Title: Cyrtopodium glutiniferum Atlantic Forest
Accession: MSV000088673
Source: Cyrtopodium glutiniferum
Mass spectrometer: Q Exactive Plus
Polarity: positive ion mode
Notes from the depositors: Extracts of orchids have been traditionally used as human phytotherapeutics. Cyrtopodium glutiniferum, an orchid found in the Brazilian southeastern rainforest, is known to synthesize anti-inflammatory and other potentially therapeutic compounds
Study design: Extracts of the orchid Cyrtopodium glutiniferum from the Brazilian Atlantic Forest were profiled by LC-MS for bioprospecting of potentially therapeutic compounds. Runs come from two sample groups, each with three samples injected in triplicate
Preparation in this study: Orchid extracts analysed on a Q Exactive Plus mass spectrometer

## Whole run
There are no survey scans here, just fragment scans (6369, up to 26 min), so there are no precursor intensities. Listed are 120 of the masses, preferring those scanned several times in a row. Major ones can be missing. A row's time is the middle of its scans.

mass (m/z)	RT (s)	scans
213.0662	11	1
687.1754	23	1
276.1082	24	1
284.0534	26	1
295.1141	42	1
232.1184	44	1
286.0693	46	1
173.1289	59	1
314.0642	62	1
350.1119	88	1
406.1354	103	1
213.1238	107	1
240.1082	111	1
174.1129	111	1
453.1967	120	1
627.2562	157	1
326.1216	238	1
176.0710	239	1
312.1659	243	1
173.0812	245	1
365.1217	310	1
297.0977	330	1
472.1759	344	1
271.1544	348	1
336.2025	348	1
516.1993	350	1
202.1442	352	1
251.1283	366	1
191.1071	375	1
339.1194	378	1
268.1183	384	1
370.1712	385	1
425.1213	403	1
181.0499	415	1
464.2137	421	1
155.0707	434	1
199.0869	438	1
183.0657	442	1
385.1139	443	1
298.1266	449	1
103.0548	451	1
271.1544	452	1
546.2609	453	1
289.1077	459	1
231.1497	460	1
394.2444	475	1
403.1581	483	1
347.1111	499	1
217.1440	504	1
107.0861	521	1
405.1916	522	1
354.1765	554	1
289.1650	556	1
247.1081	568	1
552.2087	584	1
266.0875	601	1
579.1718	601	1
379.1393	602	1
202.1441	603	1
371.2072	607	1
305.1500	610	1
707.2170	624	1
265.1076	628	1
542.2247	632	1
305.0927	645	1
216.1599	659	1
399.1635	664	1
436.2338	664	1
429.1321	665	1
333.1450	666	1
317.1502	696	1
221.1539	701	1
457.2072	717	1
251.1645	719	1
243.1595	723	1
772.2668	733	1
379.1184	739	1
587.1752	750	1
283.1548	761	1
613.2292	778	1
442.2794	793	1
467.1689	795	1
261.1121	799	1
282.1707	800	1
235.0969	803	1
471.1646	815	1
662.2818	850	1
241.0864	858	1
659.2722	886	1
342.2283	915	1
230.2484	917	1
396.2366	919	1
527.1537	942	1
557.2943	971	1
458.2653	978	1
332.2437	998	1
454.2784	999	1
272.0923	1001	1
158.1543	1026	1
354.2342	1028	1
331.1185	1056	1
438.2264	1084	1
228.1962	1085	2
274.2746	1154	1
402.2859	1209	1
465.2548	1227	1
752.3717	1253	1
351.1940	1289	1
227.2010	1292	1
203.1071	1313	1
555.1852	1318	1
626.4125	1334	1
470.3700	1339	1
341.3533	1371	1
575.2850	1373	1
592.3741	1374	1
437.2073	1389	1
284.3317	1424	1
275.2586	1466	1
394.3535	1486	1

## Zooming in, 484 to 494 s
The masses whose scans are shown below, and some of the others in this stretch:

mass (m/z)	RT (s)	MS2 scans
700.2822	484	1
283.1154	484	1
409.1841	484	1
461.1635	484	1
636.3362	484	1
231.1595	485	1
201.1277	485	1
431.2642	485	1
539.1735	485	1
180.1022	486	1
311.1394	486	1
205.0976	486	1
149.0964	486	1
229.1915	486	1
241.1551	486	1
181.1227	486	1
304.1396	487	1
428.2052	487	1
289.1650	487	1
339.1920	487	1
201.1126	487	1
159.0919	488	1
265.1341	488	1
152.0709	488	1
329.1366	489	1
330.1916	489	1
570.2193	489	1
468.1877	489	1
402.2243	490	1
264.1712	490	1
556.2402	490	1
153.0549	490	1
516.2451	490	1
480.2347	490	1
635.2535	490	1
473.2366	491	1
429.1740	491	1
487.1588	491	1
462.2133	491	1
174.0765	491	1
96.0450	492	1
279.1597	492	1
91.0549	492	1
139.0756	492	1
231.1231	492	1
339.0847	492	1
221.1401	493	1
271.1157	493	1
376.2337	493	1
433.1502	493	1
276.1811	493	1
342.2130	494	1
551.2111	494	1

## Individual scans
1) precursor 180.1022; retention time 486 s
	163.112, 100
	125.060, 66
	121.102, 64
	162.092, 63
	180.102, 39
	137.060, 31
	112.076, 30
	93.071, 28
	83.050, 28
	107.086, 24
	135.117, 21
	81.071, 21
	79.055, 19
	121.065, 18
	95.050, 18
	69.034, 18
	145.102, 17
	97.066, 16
Ion formula C10H14NO2+; adduct and structure open.
Peak assignments: 180.102: C10H14NO2+ precursor; 162.092: C10H12NO+; 137.060: C8H9O2+; 125.060: C7H9O2+; 121.102: C9H13+; 121.065: C8H9O+; 112.076: C6H10NO+; 107.086: C8H11+; 97.066: C6H9O+; 95.050: C6H7O+; 93.071: C7H9+; 83.050: C5H7O+; 81.071: C6H9+; 79.055: C6H7+; 69.034: C4H5O+

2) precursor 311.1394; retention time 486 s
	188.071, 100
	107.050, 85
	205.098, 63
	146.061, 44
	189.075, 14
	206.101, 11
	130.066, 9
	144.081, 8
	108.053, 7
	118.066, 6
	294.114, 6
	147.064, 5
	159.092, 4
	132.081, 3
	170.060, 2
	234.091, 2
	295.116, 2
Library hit: O=C(O)C(Cc1c[nH]c2ccccc12)NCc1ccccc1O; C18H18N2O3; [M+H]+.
Peak assignments: 294.114: C18H16NO3+; 205.098: C11H13N2O2+; 188.071: C11H10NO2+; 170.060: C11H8NO+; 159.092: C10H11N2+ tryptophan immonium; 146.061: C9H8NO+; 144.081: C10H10N+; 132.081: C9H10N+; 130.066: C9H8N+ indolylmethyl (quinolinium); 118.066: C8H8N+; 107.050: C7H7O+

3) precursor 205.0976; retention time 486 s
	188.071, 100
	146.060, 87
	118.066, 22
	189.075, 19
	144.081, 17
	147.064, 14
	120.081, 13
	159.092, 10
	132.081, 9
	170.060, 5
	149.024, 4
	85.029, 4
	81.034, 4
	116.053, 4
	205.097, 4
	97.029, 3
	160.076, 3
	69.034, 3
C11H12N2O2, seen as [M+H]+. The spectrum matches Tryptophan, NC(Cc1c[nH]c2ccccc12)C(=O)O (MSI level 2). The isomer O=C(O)CNCc1c[nH]c2ccccc12 fits about as well. (Indoles and derivatives).
Peak assignments: 205.097: C11H13N2O2+ precursor; 188.071: C11H10NO2+; 170.060: C11H8NO+; 160.076: C10H10NO+; 159.092: C10H11N2+; 146.060: C9H8NO+; 144.081: C10H10N+; 132.081: C9H10N+; 118.066: C8H8N+

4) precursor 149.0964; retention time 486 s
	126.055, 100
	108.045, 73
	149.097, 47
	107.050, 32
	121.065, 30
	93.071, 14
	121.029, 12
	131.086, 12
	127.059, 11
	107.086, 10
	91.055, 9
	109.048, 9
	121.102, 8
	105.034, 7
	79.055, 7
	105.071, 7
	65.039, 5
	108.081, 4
Ion formula C10H13O+; adduct and structure open.

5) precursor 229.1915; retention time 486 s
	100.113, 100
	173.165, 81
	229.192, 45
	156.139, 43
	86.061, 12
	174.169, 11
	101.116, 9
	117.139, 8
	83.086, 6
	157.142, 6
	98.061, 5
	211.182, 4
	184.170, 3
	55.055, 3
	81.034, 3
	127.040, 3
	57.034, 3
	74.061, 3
Likely N-[6-(propanoylamino)hexyl]propanamide, CCC(=O)NCCCCCCNC(=O)CC (C12H24N2O2, [M+H]+). Class: Carboxylic acids and derivatives.
Possible structures for C12H24N2O2 [M+H]+ (probability): N-[6-(propanoylamino)hexyl]propanamide, CCC(=O)NCCCCCCNC(=O)CC (72%); other (28%)
Peak assignments: 229.192: C12H25N2O2+ precursor; 211.182: C12H23N2O+; 173.165: C9H21N2O+; 156.139: C9H18NO+; 117.139: C6H17N2+; 100.113: C6H14N+; 98.061: C5H8NO+; 86.061: C4H8NO+; 83.086: C6H11+

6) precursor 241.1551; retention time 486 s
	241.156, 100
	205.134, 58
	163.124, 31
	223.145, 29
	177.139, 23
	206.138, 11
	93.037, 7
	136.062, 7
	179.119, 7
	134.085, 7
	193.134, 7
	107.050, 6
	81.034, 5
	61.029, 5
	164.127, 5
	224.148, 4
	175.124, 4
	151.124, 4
C12H21N2O3+; most likely C12H20N2O3 as [M+H]+. No structure assigned. Class: Diazines.
Possible structures for C12H20N2O3 [M+H]+ (probability): 4-(5-butylpyrazin-2-yl)butane-1,2,3-triol, CCCCc1cnc(CC(O)C(O)CO)cn1 (21%); 4-(6-butylpyrazin-2-yl)butane-1,2,3-triol, CCCCc1cncc(CC(O)C(O)CO)n1 (11%); other (68%)
Peak assignments: 241.156: C12H21N2O3+ precursor; 223.145: C12H19N2O2+; 205.134: C12H17N2O+; 193.134: C11H17N2O+; 179.119: C10H15N2O+; 177.139: C11H17N2+; 175.124: C11H15N2+; 163.124: C10H15N2+; 151.124: C9H15N2+; 134.085: C8H10N2+•; 107.050: C7H7O+; 81.034: C5H5O+; 61.029: C2H5O2+

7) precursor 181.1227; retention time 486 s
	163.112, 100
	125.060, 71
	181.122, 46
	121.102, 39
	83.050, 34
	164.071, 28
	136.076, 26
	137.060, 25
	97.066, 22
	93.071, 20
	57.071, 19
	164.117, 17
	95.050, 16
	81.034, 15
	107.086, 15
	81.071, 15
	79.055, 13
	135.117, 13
Ion formula C11H17O2+; adduct and structure open.
Peak assignments: 181.122: C11H17O2+ precursor; 163.112: C11H15O+; 137.060: C8H9O2+; 135.117: C10H15+; 125.060: C7H9O2+; 121.102: C9H13+; 107.086: C8H11+; 97.066: C6H9O+; 95.050: C6H7O+; 93.071: C7H9+; 83.050: C5H7O+; 81.071: C6H9+; 81.034: C5H5O+; 79.055: C6H7+; 57.071: C4H9+

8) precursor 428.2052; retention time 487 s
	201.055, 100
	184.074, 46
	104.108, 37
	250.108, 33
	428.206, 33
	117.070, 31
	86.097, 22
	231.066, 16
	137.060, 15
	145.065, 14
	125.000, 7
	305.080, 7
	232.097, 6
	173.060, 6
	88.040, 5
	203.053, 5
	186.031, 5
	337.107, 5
By mass alone: 145.065 C10H9O+, 117.070 C9H9+, 104.108 C5H14NO+, 88.040 C3H6NO2+, 86.097 C5H12N+. Often a marker: 104.108 (choline); isomers are possible. No formula scored well. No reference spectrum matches.

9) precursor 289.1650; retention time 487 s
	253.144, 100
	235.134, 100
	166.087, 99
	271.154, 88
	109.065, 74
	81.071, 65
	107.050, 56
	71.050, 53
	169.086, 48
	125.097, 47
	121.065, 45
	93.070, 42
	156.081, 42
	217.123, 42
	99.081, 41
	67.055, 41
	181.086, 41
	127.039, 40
Mass differences fit H2O to 271.154, 2 H2O to 253.144, 3 H2O to 235.134. By mass alone: 156.081 C11H10N+, 127.039 C6H7O3+, 125.097 C8H13O+, 109.065 C7H9O+, 99.081 C6H11O+, 93.070 C7H9+, 81.071 C6H9+, 67.055 C5H7+. No formula scored well. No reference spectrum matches.

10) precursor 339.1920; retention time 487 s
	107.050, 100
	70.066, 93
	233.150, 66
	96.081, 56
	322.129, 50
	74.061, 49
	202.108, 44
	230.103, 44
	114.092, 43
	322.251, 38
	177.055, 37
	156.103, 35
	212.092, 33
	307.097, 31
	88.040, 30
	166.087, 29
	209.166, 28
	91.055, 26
C17H27N2O5+; most likely C17H26N2O5 as [M+H]+. No structure assigned.
Peak assignments: 233.150: C10H21N2O4+; 230.103: C10H16NO5+; 212.092: C10H14NO4+; 209.166: C12H21N2O+; 202.108: C9H16NO4+; 177.055: C10H9O3+; 166.087: C9H12NO2+; 156.103: C8H14NO2+; 114.092: C6H12NO+; 107.050: C7H7O+; 96.081: C6H10N+; 91.055: C7H7+; 88.040: C3H6NO2+; 74.061: C3H8NO+; 70.066: C4H8N+

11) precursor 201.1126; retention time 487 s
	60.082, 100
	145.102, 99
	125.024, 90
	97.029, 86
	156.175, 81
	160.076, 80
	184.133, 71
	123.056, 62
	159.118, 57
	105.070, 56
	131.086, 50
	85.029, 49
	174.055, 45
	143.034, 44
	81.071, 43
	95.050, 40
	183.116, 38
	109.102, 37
By mass alone: 109.102 C8H13+, 97.029 C5H5O2+, 95.050 C6H7O+, 85.029 C4H5O2+, 81.071 C6H9+. Often a marker: 85.029 (the acylcarnitine marker); isomers are possible. No formula scored well. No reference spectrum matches.

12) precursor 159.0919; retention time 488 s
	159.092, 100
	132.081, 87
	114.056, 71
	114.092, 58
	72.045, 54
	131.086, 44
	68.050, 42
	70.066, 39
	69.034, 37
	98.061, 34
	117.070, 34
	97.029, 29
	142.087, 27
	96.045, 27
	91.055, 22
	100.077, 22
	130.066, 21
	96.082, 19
C10H11N2+; most likely C10H10N2 as [M+H]+. No structure assigned.

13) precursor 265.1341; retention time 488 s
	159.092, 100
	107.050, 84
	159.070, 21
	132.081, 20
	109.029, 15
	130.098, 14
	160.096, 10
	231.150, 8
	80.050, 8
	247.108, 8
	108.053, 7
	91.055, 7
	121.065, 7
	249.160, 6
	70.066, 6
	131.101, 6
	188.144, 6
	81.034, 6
Best ion formula, uncertain: C17H17N2O+.
Peak assignments: 159.092: C10H11N2+; 132.081: C9H10N+; 121.065: C8H9O+; 107.050: C7H7O+; 91.055: C7H7+; 81.034: C5H5O+; 80.050: C5H6N+; 70.066: C4H8N+

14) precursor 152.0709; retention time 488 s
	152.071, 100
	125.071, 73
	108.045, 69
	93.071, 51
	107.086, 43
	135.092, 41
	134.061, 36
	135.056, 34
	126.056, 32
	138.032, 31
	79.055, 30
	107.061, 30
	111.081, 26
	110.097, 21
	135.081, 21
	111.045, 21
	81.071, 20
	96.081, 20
Ion formula C8H10NO2+; adduct and structure open. May be an in-source fragment.
Peak assignments: 152.071: C8H10NO2+ precursor; 134.061: C8H8NO+; 126.056: C6H8NO2+; 111.045: C6H7O2+; 108.045: C6H6NO+; 96.081: C6H10N+; 93.071: C7H9+; 81.071: C6H9+; 79.055: C6H7+

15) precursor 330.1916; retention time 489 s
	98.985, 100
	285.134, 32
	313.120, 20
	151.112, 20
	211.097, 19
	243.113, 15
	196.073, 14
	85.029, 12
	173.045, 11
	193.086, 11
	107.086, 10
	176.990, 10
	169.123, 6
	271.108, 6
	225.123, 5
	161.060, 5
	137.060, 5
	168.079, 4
Best ion formula, uncertain: C16H28NO6+. Much of the strong signal is not assigned to this ion.

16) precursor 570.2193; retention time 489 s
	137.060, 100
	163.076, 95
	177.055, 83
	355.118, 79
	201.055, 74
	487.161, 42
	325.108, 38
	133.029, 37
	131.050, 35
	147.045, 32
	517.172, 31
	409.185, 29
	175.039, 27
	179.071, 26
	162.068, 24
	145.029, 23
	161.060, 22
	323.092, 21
Tentatively COc1cc(C=CC(=O)O)ccc1OC(CO)C(O)c1ccc(OC2OC(CO)C(O)C(O)C2O)c(OC)c1 or a related isomer (C26H32O13, [M+NH4]+).
Peak assignments: 517.172: C26H29O11+; 487.161: C25H27O10+; 201.055: C12H9O3+; 179.071: C10H11O3+; 177.055: C10H9O3+; 175.039: C10H7O3+; 163.076: C10H11O2+; 162.068: C10H10O2+•; 161.060: C10H9O2+; 147.045: C9H7O2+; 145.029: C9H5O2+; 137.060: C8H9O2+; 133.029: C8H5O2+; 131.050: C9H7O+

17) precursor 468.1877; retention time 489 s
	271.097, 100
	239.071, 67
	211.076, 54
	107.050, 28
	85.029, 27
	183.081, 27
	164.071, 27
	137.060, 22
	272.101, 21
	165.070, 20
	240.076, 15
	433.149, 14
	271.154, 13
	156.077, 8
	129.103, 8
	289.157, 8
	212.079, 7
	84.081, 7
Best ion formula, uncertain: C22H30NO10+.
Peak assignments: 271.097: C16H15O4+; 239.071: C15H11O3+; 211.076: C14H11O2+; 183.081: C13H11O+; 165.070: C13H9+; 164.071: C9H10NO2+; 137.060: C8H9O2+; 107.050: C7H7O+; 85.029: C4H5O2+

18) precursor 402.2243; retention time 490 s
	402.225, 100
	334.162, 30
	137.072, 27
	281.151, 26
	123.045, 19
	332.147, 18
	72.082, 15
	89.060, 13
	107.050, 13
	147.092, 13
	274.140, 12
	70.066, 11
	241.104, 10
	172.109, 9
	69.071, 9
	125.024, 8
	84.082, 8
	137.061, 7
Mass differences fit C5H8 to 334.162. By mass alone: 172.109 C7H14N3O2+, 147.092 C9H11N2+, 137.072 C7H9N2O+, 137.061 C8H9O2+, 125.024 C6H5O3+, 123.045 C7H7O2+, 107.050 C7H7O+, 89.060 C4H9O2+, 84.082 C5H10N+, 70.066 C4H8N+, 69.071 C5H9+. Often a marker: 89.060 (polyethylene glycol unit), 84.082 (lysine or pipecolate immonium), 70.066 (proline immonium); isomers are possible. Formula candidates: C18H32N3O7+, score 0.41. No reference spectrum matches.

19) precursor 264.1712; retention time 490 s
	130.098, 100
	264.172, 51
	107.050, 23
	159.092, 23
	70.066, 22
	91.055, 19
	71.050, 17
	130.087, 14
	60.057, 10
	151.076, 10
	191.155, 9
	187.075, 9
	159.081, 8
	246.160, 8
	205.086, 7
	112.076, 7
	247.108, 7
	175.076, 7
Best ion formula, uncertain: C14H22N3O2+.
Peak assignments: 264.172: C14H22N3O2+ precursor; 191.155: C12H19N2+; 175.076: C11H11O2+; 159.092: C10H11N2+; 159.081: C11H11O+; 151.076: C9H11O2+; 130.098: C5H12N3O+; 130.087: C6H12NO2+; 112.076: C6H10NO+; 107.050: C7H7O+; 91.055: C7H7+; 71.050: C4H7O+; 70.066: C4H8N+

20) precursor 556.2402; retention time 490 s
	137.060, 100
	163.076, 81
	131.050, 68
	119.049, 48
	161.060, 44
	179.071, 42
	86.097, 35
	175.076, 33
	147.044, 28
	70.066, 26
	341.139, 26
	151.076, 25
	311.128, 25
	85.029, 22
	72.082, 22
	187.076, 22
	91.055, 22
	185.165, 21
Ion formula C26H38NO12+; adduct and structure open.
Peak assignments: 187.076: C12H11O2+; 179.071: C10H11O3+; 175.076: C11H11O2+; 163.076: C10H11O2+; 161.060: C10H9O2+; 151.076: C9H11O2+; 147.044: C9H7O2+; 137.060: C8H9O2+; 131.050: C9H7O+; 119.049: C8H7O+; 91.055: C7H7+; 85.029: C4H5O2+

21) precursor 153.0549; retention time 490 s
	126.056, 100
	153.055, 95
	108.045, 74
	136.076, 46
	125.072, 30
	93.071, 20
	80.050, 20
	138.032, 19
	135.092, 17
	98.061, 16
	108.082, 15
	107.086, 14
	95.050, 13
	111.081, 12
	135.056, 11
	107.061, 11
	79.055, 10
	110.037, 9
C8H9O3+; most likely C8H8O3 as [M+H]+. No structure assigned. Much of the strong signal is not assigned to this ion.

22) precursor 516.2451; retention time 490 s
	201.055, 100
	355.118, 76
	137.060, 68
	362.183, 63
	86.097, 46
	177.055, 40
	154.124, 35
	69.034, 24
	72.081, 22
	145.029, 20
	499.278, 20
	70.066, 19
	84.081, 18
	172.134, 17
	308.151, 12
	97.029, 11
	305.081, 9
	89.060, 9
Best ion formula, uncertain: C24H38NO11+. The call may need more than this one scan.
Peak assignments: 362.183: C16H28NO8+; 308.151: C16H22NO5+; 201.055: C12H9O3+; 177.055: C10H9O3+; 172.134: C9H18NO2+; 154.124: C9H16NO+; 145.029: C9H5O2+; 137.060: C8H9O2+; 97.029: C5H5O2+; 89.060: C4H9O2+; 69.034: C4H5O+

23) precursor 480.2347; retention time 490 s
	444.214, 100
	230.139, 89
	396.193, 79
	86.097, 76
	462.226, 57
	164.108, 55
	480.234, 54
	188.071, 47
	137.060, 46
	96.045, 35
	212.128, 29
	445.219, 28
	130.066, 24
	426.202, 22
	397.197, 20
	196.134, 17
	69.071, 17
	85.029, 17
Mass differences fit H2O to 462.226, 2 H2O to 444.214. By mass alone: 164.108 C10H14NO+, 130.066 C9H8N+, 96.045 C5H6NO+, 86.097 C5H12N+. Often a marker: 130.066 (indole methylene), 86.097 (leucine or isoleucine immonium); isomers are possible. No formula scored well. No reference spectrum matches.

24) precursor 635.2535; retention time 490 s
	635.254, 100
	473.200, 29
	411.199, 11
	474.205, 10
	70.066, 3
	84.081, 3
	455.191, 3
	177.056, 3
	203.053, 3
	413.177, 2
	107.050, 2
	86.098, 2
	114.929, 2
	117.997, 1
Mass differences fit C6H12O6 to 455.191. By mass alone: 107.050 C7H7O+, 84.081 C5H10N+. No formula scored well. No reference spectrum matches.

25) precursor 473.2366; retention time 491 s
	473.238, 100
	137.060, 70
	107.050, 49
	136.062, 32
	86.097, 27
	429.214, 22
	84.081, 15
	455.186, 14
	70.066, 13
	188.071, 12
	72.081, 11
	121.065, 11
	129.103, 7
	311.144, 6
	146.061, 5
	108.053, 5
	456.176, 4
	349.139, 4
Best ion formula, uncertain: C19H33N6O8+. The call may need more than this one scan.
Peak assignments: 473.238: C19H33N6O8+ precursor; 188.071: C11H10NO2+; 146.061: C9H8NO+; 137.060: C8H9O2+; 136.062: C5H6N5+; 129.103: C6H13N2O+; 121.065: C8H9O+; 107.050: C7H7O+; 86.097: C5H12N+; 84.081: C5H10N+; 72.081: C4H10N+; 70.066: C4H8N+

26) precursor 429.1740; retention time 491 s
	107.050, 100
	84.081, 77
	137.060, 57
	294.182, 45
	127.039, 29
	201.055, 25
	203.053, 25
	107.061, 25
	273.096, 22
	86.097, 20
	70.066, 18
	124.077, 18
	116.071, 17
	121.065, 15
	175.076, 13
By mass alone: 124.077 C7H10NO+, 121.065 C8H9O+, 107.061 C6H7N2+, 107.050 C7H7O+, 86.097 C5H12N+, 84.081 C5H10N+, 70.066 C4H8N+. Often a marker: 86.097 (leucine or isoleucine immonium), 84.081 (lysine or pipecolate immonium), 70.066 (proline immonium); isomers are possible. No formula scored well. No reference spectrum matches.

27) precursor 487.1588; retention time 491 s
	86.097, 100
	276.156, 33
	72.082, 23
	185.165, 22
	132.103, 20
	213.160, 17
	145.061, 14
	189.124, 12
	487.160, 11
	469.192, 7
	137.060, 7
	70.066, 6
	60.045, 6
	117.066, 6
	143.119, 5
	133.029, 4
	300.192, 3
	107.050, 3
By mass alone: 132.103 C6H14NO2+, 117.066 C4H9N2O2+, 86.097 C5H12N+, 70.066 C4H8N+. Often a marker: 86.097 (leucine or isoleucine immonium); isomers are possible. No formula scored well. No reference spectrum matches.

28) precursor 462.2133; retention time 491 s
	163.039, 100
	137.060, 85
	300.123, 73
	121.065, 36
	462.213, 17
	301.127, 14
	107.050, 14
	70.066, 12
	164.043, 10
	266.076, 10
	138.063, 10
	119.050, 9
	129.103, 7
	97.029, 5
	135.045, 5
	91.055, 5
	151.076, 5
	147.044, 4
Best ion formula, uncertain: C24H32NO8+.
Peak assignments: 462.213: C24H32NO8+ precursor; 163.039: C9H7O3+; 151.076: C9H11O2+; 147.044: C9H7O2+; 137.060: C8H9O2+; 135.045: C8H7O2+; 121.065: C8H9O+; 119.050: C8H7O+; 107.050: C7H7O+; 97.029: C5H5O2+; 91.055: C7H7+; 70.066: C4H8N+

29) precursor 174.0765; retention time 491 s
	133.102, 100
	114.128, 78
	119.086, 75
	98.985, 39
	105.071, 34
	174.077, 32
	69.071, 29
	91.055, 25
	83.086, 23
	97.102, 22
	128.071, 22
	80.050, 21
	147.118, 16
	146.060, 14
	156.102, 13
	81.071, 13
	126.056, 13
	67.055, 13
Best ion formula, uncertain: C7H12NO4+. A better scan would help confirm this. Much of the strong signal is not assigned to this ion.

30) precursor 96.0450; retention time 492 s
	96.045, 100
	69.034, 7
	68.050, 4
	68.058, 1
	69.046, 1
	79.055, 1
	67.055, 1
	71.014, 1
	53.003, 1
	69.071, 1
Mass differences fit HCN to 69.034, CO to 68.050. No formula scored well. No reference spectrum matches.

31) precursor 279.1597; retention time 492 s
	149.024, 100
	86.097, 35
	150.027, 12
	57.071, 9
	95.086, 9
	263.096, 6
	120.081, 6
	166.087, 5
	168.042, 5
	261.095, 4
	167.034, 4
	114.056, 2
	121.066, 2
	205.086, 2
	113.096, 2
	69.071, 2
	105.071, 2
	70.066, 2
By mass alone: 149.024 C8H5O3+, 120.081 C8H10N+, 95.086 C7H11+, 86.097 C5H12N+. Often a marker: 149.024 (phthalate), 86.097 (leucine or isoleucine immonium); isomers are possible. No formula scored well. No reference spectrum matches.

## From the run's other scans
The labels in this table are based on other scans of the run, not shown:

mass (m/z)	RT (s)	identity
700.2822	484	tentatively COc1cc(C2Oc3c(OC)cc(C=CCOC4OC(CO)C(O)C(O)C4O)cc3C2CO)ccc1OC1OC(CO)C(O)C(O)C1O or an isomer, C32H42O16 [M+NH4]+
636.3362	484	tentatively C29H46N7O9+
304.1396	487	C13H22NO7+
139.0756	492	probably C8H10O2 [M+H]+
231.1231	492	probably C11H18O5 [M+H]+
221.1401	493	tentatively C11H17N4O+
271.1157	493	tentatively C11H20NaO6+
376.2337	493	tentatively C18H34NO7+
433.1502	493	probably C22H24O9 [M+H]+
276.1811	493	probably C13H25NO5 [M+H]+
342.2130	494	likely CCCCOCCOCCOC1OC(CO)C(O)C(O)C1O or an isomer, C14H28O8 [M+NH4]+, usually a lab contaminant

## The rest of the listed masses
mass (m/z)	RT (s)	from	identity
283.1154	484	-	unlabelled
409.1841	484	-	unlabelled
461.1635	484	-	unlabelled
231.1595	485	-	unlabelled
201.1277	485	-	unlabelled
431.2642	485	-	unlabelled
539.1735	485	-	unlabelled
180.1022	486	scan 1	C10H14NO2+
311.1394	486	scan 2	putatively O=C(O)C(Cc1c[nH]c2ccccc12)NCc1ccccc1O, C18H18N2O3 [M+H]+
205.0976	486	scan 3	putatively Tryptophan or an isomer, C11H12N2O2 [M+H]+
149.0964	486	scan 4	probably C10H13O+
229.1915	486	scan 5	likely N-[6-(propanoylamino)hexyl]propanamide, C12H24N2O2 [M+H]+
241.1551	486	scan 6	probably C12H20N2O3 [M+H]+
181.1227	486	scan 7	C11H17O2+
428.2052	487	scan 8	unlabelled
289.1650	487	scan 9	unlabelled
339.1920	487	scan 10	probably C17H26N2O5 [M+H]+
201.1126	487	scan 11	unlabelled
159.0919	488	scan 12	probably C10H10N2 [M+H]+
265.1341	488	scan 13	tentatively C17H17N2O+
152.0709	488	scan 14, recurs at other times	C8H10NO2+ (perhaps background, or a peak's tail)
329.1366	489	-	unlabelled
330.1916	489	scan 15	tentatively C16H28NO6+ (the spectrum may be mixed)
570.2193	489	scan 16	tentatively COc1cc(C=CC(=O)O)ccc1OC(CO)C(O)c1ccc(OC2OC(CO)C(O)C(O)C2O)c(OC)c1 or an isomer, C26H32O13 [M+NH4]+
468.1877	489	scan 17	tentatively C22H30NO10+
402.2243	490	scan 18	unlabelled
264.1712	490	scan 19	tentatively C14H22N3O2+
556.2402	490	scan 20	C26H38NO12+
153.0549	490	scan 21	probably C8H8O3 [M+H]+ (the spectrum may be mixed)
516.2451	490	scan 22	tentatively C24H38NO11+
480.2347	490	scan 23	unlabelled
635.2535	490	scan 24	unlabelled
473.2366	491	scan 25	tentatively C19H33N6O8+
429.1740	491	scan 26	unlabelled
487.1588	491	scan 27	unlabelled
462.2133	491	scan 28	tentatively C24H32NO8+
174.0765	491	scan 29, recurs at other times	tentatively C7H12NO4+ (the spectrum may be mixed) (perhaps background, or a peak's tail)
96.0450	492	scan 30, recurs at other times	unlabelled (perhaps background, or a peak's tail)
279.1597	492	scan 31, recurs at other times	unlabelled (perhaps background, or a peak's tail)
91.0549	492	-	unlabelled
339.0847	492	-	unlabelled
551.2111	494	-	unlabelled